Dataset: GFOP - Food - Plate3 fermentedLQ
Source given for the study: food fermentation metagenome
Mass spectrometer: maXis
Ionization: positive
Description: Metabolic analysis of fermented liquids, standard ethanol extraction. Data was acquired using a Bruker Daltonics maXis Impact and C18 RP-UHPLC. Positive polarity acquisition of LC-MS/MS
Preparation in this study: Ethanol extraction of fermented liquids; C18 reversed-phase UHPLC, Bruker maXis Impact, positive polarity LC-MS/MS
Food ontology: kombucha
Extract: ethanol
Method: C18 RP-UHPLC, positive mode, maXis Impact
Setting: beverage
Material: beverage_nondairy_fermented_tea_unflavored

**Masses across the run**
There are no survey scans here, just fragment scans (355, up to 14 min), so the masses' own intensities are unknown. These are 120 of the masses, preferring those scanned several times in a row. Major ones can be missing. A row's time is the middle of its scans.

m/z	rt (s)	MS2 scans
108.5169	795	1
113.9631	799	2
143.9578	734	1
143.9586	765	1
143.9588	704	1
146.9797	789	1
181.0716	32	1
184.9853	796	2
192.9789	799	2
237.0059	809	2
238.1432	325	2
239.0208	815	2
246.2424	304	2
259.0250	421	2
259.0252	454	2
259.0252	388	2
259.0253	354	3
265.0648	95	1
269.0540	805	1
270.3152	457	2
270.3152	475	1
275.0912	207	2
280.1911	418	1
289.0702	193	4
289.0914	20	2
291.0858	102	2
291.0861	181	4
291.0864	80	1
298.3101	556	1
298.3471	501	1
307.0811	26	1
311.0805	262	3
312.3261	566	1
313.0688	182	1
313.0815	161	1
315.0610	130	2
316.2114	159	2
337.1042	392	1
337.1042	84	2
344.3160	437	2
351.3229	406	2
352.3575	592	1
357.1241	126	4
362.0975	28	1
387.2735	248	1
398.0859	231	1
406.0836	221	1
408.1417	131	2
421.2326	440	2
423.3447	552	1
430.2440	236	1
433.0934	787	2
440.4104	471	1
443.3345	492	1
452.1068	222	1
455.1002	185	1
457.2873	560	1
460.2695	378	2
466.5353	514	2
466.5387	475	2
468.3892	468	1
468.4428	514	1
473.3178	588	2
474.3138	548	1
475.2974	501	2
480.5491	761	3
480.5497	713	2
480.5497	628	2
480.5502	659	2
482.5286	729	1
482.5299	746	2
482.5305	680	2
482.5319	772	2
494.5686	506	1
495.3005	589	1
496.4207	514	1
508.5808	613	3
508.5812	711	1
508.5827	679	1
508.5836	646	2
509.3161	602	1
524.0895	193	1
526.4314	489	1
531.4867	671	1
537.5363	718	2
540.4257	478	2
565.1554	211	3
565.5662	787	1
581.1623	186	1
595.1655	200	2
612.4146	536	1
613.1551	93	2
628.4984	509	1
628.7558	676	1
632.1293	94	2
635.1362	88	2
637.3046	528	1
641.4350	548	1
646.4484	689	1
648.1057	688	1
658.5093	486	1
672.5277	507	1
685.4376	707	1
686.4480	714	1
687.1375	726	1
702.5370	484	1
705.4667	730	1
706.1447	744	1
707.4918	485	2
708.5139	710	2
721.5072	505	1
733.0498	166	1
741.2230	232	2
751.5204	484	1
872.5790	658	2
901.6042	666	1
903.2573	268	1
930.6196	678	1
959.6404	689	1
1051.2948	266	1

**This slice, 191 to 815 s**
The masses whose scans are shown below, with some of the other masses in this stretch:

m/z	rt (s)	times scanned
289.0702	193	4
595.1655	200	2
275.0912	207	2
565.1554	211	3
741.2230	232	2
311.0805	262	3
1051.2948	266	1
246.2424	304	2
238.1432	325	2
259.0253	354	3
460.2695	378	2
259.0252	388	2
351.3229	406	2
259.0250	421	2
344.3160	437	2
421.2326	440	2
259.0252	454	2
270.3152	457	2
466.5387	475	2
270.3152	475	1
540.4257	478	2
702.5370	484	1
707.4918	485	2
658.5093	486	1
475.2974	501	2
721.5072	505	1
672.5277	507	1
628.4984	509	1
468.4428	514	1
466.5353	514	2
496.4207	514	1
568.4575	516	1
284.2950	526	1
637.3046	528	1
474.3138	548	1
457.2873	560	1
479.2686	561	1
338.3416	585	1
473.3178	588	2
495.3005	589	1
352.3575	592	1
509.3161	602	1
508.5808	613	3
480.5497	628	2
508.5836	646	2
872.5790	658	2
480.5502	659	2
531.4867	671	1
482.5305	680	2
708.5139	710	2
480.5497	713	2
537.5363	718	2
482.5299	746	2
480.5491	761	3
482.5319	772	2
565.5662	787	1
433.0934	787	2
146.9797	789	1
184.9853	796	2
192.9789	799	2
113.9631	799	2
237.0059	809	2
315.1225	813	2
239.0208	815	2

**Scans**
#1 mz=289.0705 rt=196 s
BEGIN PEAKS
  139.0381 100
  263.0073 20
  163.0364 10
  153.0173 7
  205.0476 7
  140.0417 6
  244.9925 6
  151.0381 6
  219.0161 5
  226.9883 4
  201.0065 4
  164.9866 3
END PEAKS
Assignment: Composition C15H13O6+; not identified further. Class: Flavonoids.
Peak assignments:
  139.0381 C7H7O3+
  151.0381 C8H7O3+
  153.0173 C7H5O4+
  205.0476 C11H9O4+

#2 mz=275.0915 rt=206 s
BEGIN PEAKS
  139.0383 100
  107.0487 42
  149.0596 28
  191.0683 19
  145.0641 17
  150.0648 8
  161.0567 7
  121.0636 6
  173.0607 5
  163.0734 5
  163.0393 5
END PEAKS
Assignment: [M+H]+ of Afzelechin (C15H14O5); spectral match. Oc1ccc(C2Oc3cc(O)cc(O)c3CC2O)cc1. (Phenylpropanoids and polyketides > Flavonoids).
Peak assignments:
  107.0487 C7H7O+ hydroxybenzyl
  121.0636 C8H9O+
  139.0383 C7H7O3+
  145.0641 C10H9O+
  149.0596 C9H9O2+

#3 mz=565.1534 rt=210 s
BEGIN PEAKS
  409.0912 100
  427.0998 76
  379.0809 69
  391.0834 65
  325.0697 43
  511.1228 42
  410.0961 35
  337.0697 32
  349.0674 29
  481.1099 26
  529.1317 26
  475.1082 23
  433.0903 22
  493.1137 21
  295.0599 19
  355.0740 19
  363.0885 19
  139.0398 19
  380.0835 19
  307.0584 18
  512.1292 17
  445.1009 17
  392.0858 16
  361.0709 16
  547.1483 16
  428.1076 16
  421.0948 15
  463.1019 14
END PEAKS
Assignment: Putatively Isoschaftoside (C26H28O14, [M+H]+): O1CC(O)C(O)C(O)C1c1c(O)c(C2OC(CO)C(O)C(O)C2O)c2oc(-c3ccc(O)cc3)cc(=O)c2c1O The isomer Schaftoside (O=c1cc(-c2ccc(O)cc2)oc2c(C3OCC(O)C(O)C3O)c(O)c(C3OC(CO)C(O)C(O)C3O)c(O)c12) fits about as well. (Phenylpropanoids and polyketides / Flavonoids).
Peak assignments:
  295.0599 C17H11O5+
  307.0584 C18H11O5+
  325.0697 C18H13O6+
  337.0697 C19H13O6+
  363.0885 C14H19O11+
  391.0834 C15H19O12+
  421.0948 C16H21O13+
  427.0998 C22H19O9+
  428.1076 C22H20O9+•
  433.0903 C24H17O8+
  463.1019 C25H19O9+
  475.1082 C19H23O14+
  481.1099 C25H21O10+
  493.1137 C26H21O10+
  511.1228 C26H23O11+
  529.1317 C26H25O12+

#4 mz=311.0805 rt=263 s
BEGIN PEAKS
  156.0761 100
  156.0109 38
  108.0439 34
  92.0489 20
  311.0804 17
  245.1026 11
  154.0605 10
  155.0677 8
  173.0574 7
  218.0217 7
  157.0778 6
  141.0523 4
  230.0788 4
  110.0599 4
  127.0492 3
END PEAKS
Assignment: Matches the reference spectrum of Sulfadimethoxine. Formula C12H14N4O4S, ion [M+H]+, structure COc1cc(NS(=O)(=O)c2ccc(N)cc2)nc(OC)n1. The spectrum does not separate it from Sulfadoxine (COc1ncnc(NS(=O)(=O)c2ccc(N)cc2)c1OC). Belongs to Benzenoids / Benzene and substituted derivatives.
Peak assignments:
  92.0489 C6H6N+
  108.0439 C6H6NO+
  110.0599 C6H8NO+
  127.0492 C5H7N2O2+
  154.0605 C6H8N3O2+
  156.0109 C6H6NO2S+
  156.0761 C6H10N3O2+
  218.0217 C6H8N3O4S+
  245.1026 C12H13N4O2+
  311.0804 C12H15N4O4S+ precursor

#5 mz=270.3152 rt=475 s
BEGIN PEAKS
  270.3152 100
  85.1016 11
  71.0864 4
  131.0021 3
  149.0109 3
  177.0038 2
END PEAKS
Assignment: Composition C18H40N+; not identified further. Class: Organonitrogen compounds.
Peak assignments:
  85.1016 C6H13+
  270.3152 C18H40N+ precursor

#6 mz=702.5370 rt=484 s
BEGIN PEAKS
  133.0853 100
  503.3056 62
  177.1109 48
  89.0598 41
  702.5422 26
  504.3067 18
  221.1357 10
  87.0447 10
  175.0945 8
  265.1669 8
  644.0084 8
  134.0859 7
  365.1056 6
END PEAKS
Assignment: Ion formula probably C35H76NO12+.
Peak assignments:
  89.0598 C4H9O2+
  133.0853 C6H13O3+
  177.1109 C8H17O4+
  503.3056 C22H47O12+
Ranked candidates for C35H72O12 [M+NH4]+:
  CCCCCCCCCCCCCOCCOCCOCCOCCOCCOCCOCCOCCOCCOCCOCCO (0.26)
  CCCCCCCCCCCC(C)OCCOCCOCCOCCOCCOCCOCCOCCOCCOCCOCCO (in silico) (0.04)
  other (0.70)

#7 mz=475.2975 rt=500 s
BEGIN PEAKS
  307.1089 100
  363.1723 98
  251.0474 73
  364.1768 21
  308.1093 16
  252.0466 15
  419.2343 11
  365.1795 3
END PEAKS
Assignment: Ion C28H44O4P+, likely [M+H]+ of C28H43O4P; structure open. Class: Organic phosphoric acids and derivatives.
Peak assignments:
  307.1089 C16H20O4P+
  363.1723 C20H28O4P+
  419.2343 C24H36O4P+

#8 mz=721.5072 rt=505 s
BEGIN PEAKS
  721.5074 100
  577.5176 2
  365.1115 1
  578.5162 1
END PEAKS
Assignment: Ion formula probably C36H74NaO12+. Another ion of the same compound would help confirm this.

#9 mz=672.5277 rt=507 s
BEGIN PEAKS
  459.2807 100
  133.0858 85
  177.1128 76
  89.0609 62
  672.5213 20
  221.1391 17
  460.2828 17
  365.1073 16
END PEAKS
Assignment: Ion C34H74NO11+, likely [M+NH4]+ of C34H70O11; structure open. Class: Organooxygen compounds.
Peak assignments:
  133.0858 C6H13O3+
  221.1391 C13H19NO2+•
  459.2807 C20H43O11+
  672.5213 C34H74NO11+ precursor
Ranked candidates for C34H70O11 [M+NH4]+:
  CCCCCCCCCCCCCCOCCOCCOCCOCCOCCOCCOCCOCCOCCOCCO (0.28)
  CCCCCCCCCCCCC(C)OCCOCCOCCOCCOCCOCCOCCOCCOCCOCCO (in silico) (0.05)
  other (0.67)

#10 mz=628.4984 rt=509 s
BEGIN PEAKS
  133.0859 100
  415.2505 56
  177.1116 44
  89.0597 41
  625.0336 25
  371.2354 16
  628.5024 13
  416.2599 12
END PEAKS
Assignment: Ion C32H70NO10+, likely [M+NH4]+ of C32H66O10; structure open. Class: Organooxygen compounds.
Peak assignments:
  89.0597 C4H9O2+
  133.0859 C6H13O3+
  177.1116 C8H17O4+
  415.2505 C18H39O10+
  628.5024 C32H70NO10+ precursor
Ranked candidates for C32H66O10 [M+NH4]+:
  CCCCCCCCCCCCCCOCCOCCOCCOCCOCCOCCOCCOCCOCCO (0.28)
  CCCCCCCCCCCCC(C)OCCOCCOCCOCCOCCOCCOCCOCCOCCO (in silico) (0.04)
  other (0.68)

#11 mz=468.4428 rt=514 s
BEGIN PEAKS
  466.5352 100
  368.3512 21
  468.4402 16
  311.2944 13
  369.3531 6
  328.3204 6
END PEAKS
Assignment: Ion formula probably C29H58NO3+. This scan alone may not settle the call. Much of the strong signal is not assigned to this ion.

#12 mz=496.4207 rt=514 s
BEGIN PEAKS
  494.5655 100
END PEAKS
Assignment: Ion formula probably C26H58NO7+. This scan alone may not settle the call. Much of the strong signal is not assigned to this ion.

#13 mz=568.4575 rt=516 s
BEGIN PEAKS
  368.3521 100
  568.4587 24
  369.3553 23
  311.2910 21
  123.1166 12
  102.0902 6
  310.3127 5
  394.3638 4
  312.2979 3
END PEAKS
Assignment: Ion C33H62NO6+, likely [M+H]+ of C33H61NO6; structure open. This scan alone may not settle the call.
Peak assignments:
  102.0902 C5H12NO+
  123.1166 C9H15+
  368.3521 C23H46NO2+
  568.4587 C33H62NO6+ precursor
Ranked candidates for C33H61NO6 [M+H]+:
  CCCCCCCCCCCCCCCCCC(=O)OCCN1C(C)(C)CC(OC(=O)CCC(=O)O)CC1(C)C (in silico) (0.18)
  other (0.82)

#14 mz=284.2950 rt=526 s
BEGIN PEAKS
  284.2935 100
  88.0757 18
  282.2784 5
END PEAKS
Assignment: Composition C18H38NO+; not identified further.
Peak assignments:
  88.0757 C4H10NO+
  284.2935 C18H38NO+ precursor

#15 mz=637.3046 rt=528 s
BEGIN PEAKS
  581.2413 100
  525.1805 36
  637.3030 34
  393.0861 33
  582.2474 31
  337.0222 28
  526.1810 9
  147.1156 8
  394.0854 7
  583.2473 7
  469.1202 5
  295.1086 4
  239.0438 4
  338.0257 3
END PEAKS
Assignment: Ion formula probably C33H51O8P2+.
Peak assignments:
  147.1156 C11H15+
  337.0222 C11H15O8P2+
  393.0861 C15H23O8P2+
  525.1805 C25H35O8P2+
  581.2413 C29H43O8P2+
  637.3030 C33H51O8P2+ precursor
Ranked candidates for C33H50O8P2 [M+H]+:
  CC(C)(C)c1ccc(OP2(=O)OCC3(CO2)COP(=O)(Oc2ccc(C(C)(C)C)cc2C(C)(C)C)OC3)c(C(C)(C)C)c1 (0.47)
  other (0.53)

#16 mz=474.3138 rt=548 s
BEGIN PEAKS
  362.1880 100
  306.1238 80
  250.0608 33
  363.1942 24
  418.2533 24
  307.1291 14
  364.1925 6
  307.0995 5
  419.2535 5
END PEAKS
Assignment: Ion formula probably C28H45NO3P+. Class: Benzene and substituted derivatives.
Peak assignments:
  250.0608 C12H13NO3P+
  306.1238 C16H21NO3P+
  362.1880 C20H29NO3P+
Ranked candidates for C28H44NO3P [M+H]+:
  CC(C)(C)c1ccc(OP(N)(=O)Oc2ccc(C(C)(C)C)cc2C(C)(C)C)c(C(C)(C)C)c1 (in silico) (0.18)
  other (0.82)

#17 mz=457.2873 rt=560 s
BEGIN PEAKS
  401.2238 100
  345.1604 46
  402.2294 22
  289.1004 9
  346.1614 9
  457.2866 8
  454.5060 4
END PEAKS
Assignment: Ion formula probably C28H42O3P+.
Peak assignments:
  345.1604 C20H26O3P+
  401.2238 C24H34O3P+
  457.2866 C28H42O3P+ precursor
Ranked candidates for C28H41O3P [M+H]+:
  CC(C)(C)c1cc(C(C)(C)C)c2op(O)oc3c(C(C)(C)C)cc(C(C)(C)C)cc3c2c1 (0.27)
  other (0.73)

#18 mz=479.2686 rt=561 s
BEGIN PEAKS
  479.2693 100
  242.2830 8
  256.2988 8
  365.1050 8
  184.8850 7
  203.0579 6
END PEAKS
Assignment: Ion formula probably C28H41NaO3P+. Another ion of the same compound would help confirm this.

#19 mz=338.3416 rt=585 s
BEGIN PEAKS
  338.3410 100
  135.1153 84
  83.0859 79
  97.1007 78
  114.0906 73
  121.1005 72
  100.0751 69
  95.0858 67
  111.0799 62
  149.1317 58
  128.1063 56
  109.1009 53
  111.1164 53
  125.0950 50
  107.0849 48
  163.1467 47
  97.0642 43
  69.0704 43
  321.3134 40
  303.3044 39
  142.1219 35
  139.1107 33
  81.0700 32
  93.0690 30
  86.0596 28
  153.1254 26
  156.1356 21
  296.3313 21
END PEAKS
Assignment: Ion C22H44NO+, likely [M+H]+ of C22H43NO; structure open. Class: Fatty Acyls.
Peak assignments:
  69.0704 C5H9+
  81.0700 C6H9+
  83.0859 C6H11+
  86.0596 C4H8NO+
  93.0690 C7H9+
  95.0858 C7H11+
  97.0642 C6H9O+
  97.1007 C7H13+
  100.0751 C5H10NO+
  107.0849 C8H11+
  109.1009 C8H13+
  111.0799 C7H11O+
  111.1164 C8H15+
  114.0906 C6H12NO+
  121.1005 C9H13+
  125.0950 C8H13O+
  128.1063 C7H14NO+
  135.1153 C10H15+
  139.1107 C9H15O+
  142.1219 C8H16NO+
  149.1317 C11H17+
  163.1467 C12H19+
  296.3313 C20H42N+
  303.3044 C22H39+
  321.3134 C22H41O+
  338.3410 C22H44NO+ precursor

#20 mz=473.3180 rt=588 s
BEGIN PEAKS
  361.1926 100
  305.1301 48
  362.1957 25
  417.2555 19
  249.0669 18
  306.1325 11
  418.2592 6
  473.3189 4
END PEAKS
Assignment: Ion C29H46O3P+, likely [M+H]+ of C29H45O3P; structure open. Class: Benzene and substituted derivatives.
Peak assignments:
  249.0669 C13H14O3P+
  305.1301 C17H22O3P+
  361.1926 C21H30O3P+
  417.2555 C25H38O3P+
  473.3189 C29H46O3P+ precursor
Ranked candidates for C29H45O3P [M+H]+:
  CC(C)(C)c1ccc(OP(C)(=O)Oc2ccc(C(C)(C)C)cc2C(C)(C)C)c(C(C)(C)C)c1 (0.25)
  bis(2,4-ditert-butylphenyl) methyl phosphite, COP(Oc1ccc(C(C)(C)C)cc1C(C)(C)C)Oc1ccc(C(C)(C)C)cc1C(C)(C)C (0.14)
  Cc1cc(C(C)(C)C)c(OP(O)Oc2ccc(C(C)(C)C)cc2C(C)(C)C)c(C(C)(C)C)c1 (0.11)
  other (0.50)

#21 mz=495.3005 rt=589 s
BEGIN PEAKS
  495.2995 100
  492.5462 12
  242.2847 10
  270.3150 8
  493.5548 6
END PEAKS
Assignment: Comes out with scan 20, and the two masses fit one molecule, C29H45O3P, as [M+H]+ there and [M+Na]+ here. The ion is then C29H45NaO3P+.

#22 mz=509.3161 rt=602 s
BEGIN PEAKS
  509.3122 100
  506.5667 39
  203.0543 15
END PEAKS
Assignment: Ion formula probably C30H47NaO3P+. Another ion of the same compound would help confirm this.

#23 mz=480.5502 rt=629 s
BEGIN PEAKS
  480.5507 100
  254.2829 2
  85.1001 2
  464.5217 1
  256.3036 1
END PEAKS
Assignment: Composition C33H70N+; not identified further. Class: Organonitrogen compounds.
Peak assignments:
  85.1001 C6H13+
  254.2829 C17H36N+
  480.5507 C33H70N+ precursor

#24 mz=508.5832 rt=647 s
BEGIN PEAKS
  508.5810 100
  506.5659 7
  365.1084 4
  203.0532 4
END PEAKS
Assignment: Ion formula probably C35H74N+. This scan alone may not settle the call.

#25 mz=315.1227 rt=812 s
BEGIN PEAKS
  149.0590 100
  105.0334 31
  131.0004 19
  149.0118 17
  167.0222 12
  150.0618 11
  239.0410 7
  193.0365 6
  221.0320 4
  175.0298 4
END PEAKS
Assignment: [M+H]+ of C18H18O5: Diethylene glycol dibenzoate, O=C(OCCOCCOC(=O)c1ccccc1)c1ccccc1, or an isomer much like it.
Peak assignments:
  105.0334 C7H5O+
  149.0590 C9H9O2+
Ranked candidates for C18H18O5 [M+H]+:
  Diethylene glycol dibenzoate, O=C(OCCOCCOC(=O)c1ccccc1)c1ccccc1 (0.41)
  other (0.59)

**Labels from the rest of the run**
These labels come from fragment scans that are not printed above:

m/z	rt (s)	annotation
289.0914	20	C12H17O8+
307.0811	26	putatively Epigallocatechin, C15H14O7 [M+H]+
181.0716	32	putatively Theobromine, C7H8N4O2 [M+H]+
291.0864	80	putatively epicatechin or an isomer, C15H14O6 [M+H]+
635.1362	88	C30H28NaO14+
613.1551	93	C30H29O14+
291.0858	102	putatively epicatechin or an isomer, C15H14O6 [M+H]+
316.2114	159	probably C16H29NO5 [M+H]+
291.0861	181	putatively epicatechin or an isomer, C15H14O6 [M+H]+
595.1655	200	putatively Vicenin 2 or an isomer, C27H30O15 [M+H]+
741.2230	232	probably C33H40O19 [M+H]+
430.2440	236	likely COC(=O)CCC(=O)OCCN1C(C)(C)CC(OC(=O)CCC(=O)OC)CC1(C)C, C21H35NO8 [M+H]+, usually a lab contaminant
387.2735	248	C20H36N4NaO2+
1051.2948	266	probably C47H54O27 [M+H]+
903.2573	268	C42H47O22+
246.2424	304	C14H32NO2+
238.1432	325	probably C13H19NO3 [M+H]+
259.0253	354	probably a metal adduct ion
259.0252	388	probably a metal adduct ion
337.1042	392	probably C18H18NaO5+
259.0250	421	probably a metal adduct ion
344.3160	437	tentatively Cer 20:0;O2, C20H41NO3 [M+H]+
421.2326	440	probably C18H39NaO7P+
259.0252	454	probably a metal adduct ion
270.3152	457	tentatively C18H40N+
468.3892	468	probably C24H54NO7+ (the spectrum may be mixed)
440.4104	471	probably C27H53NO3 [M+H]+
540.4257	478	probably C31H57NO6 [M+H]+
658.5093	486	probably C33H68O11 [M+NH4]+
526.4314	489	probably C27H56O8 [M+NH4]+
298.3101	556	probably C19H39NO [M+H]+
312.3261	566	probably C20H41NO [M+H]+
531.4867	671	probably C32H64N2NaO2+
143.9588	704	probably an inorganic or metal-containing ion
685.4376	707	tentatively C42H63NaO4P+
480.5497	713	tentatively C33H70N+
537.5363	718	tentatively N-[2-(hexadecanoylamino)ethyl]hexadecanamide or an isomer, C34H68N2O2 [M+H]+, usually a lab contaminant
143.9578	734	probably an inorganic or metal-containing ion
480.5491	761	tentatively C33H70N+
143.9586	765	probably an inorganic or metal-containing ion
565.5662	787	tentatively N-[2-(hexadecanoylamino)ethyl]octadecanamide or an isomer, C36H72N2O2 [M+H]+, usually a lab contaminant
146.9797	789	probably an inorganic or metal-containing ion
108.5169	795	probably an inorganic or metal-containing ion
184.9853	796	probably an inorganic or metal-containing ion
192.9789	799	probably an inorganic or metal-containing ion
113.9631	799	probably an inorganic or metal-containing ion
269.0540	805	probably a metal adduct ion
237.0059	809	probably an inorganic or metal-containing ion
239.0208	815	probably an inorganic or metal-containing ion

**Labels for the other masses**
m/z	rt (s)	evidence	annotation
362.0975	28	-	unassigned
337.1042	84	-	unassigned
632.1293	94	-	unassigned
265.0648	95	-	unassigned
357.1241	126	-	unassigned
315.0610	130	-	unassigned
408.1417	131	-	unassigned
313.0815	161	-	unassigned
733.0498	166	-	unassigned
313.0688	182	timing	probably [M+Na]+ of the molecule that gives 291.0861 (putatively epicatechin or an isomer)
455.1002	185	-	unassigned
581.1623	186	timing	probably [2M+H]+ of the molecule that gives 291.0861 (putatively epicatechin or an isomer)
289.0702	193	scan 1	C15H13O6+
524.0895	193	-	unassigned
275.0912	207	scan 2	putatively Afzelechin, C15H14O5 [M+H]+
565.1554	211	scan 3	putatively Isoschaftoside or an isomer, C26H28O14 [M+H]+
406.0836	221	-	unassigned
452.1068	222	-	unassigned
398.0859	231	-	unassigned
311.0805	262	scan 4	putatively Sulfadimethoxine or an isomer, C12H14N4O4S [M+H]+, often an added standard
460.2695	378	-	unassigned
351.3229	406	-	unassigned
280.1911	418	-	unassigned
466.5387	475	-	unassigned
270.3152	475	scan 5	C18H40N+
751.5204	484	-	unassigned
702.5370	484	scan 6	tentatively C35H76NO12+
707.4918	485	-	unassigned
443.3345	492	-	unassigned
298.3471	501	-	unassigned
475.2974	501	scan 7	probably C28H43O4P [M+H]+
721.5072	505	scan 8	tentatively C36H74NaO12+
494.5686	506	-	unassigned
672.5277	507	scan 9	probably C34H70O11 [M+NH4]+
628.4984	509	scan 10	probably C32H66O10 [M+NH4]+
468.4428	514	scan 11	tentatively C29H58NO3+ (the spectrum may be mixed)
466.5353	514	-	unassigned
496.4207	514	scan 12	tentatively C26H58NO7+ (the spectrum may be mixed)
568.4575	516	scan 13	probably C33H61NO6 [M+H]+
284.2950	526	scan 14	C18H38NO+
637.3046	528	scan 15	tentatively C33H51O8P2+
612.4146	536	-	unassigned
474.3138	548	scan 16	tentatively C28H45NO3P+
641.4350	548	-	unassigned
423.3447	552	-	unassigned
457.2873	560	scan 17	tentatively C28H42O3P+
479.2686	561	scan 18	tentatively C28H41NaO3P+
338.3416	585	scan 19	probably C22H43NO [M+H]+
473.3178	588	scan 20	probably C29H45O3P [M+H]+
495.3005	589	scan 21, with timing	probably [M+Na]+ of the molecule that gives 473.3178 (C29H45O3P)
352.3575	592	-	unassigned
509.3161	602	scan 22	tentatively C30H47NaO3P+
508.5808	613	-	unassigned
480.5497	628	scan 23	C33H70N+
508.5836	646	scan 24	tentatively C35H74N+
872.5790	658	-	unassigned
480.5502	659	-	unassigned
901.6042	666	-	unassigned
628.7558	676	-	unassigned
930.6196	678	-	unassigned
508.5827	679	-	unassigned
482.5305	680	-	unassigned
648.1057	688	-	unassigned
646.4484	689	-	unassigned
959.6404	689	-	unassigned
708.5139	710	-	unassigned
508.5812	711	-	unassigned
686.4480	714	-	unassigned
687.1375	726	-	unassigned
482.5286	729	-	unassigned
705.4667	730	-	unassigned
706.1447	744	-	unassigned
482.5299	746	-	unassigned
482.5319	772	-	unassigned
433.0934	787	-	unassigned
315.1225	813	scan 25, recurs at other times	Diethylene glycol dibenzoate or an isomer, C18H18O5 [M+H]+, usually a lab contaminant (perhaps background, or a peak's tail)

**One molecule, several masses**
- At 181 s, 3 masses probably come from one molecule, putatively epicatechin or an isomer (C15H14O6): 291.0861 [M+H]+, 313.0688 [M+Na]+ and 581.1623 [2M+H]+.
- At 588 s, 2 masses probably come from one molecule, C29H45O3P: 473.3178 [M+H]+ and 495.3005 [M+Na]+.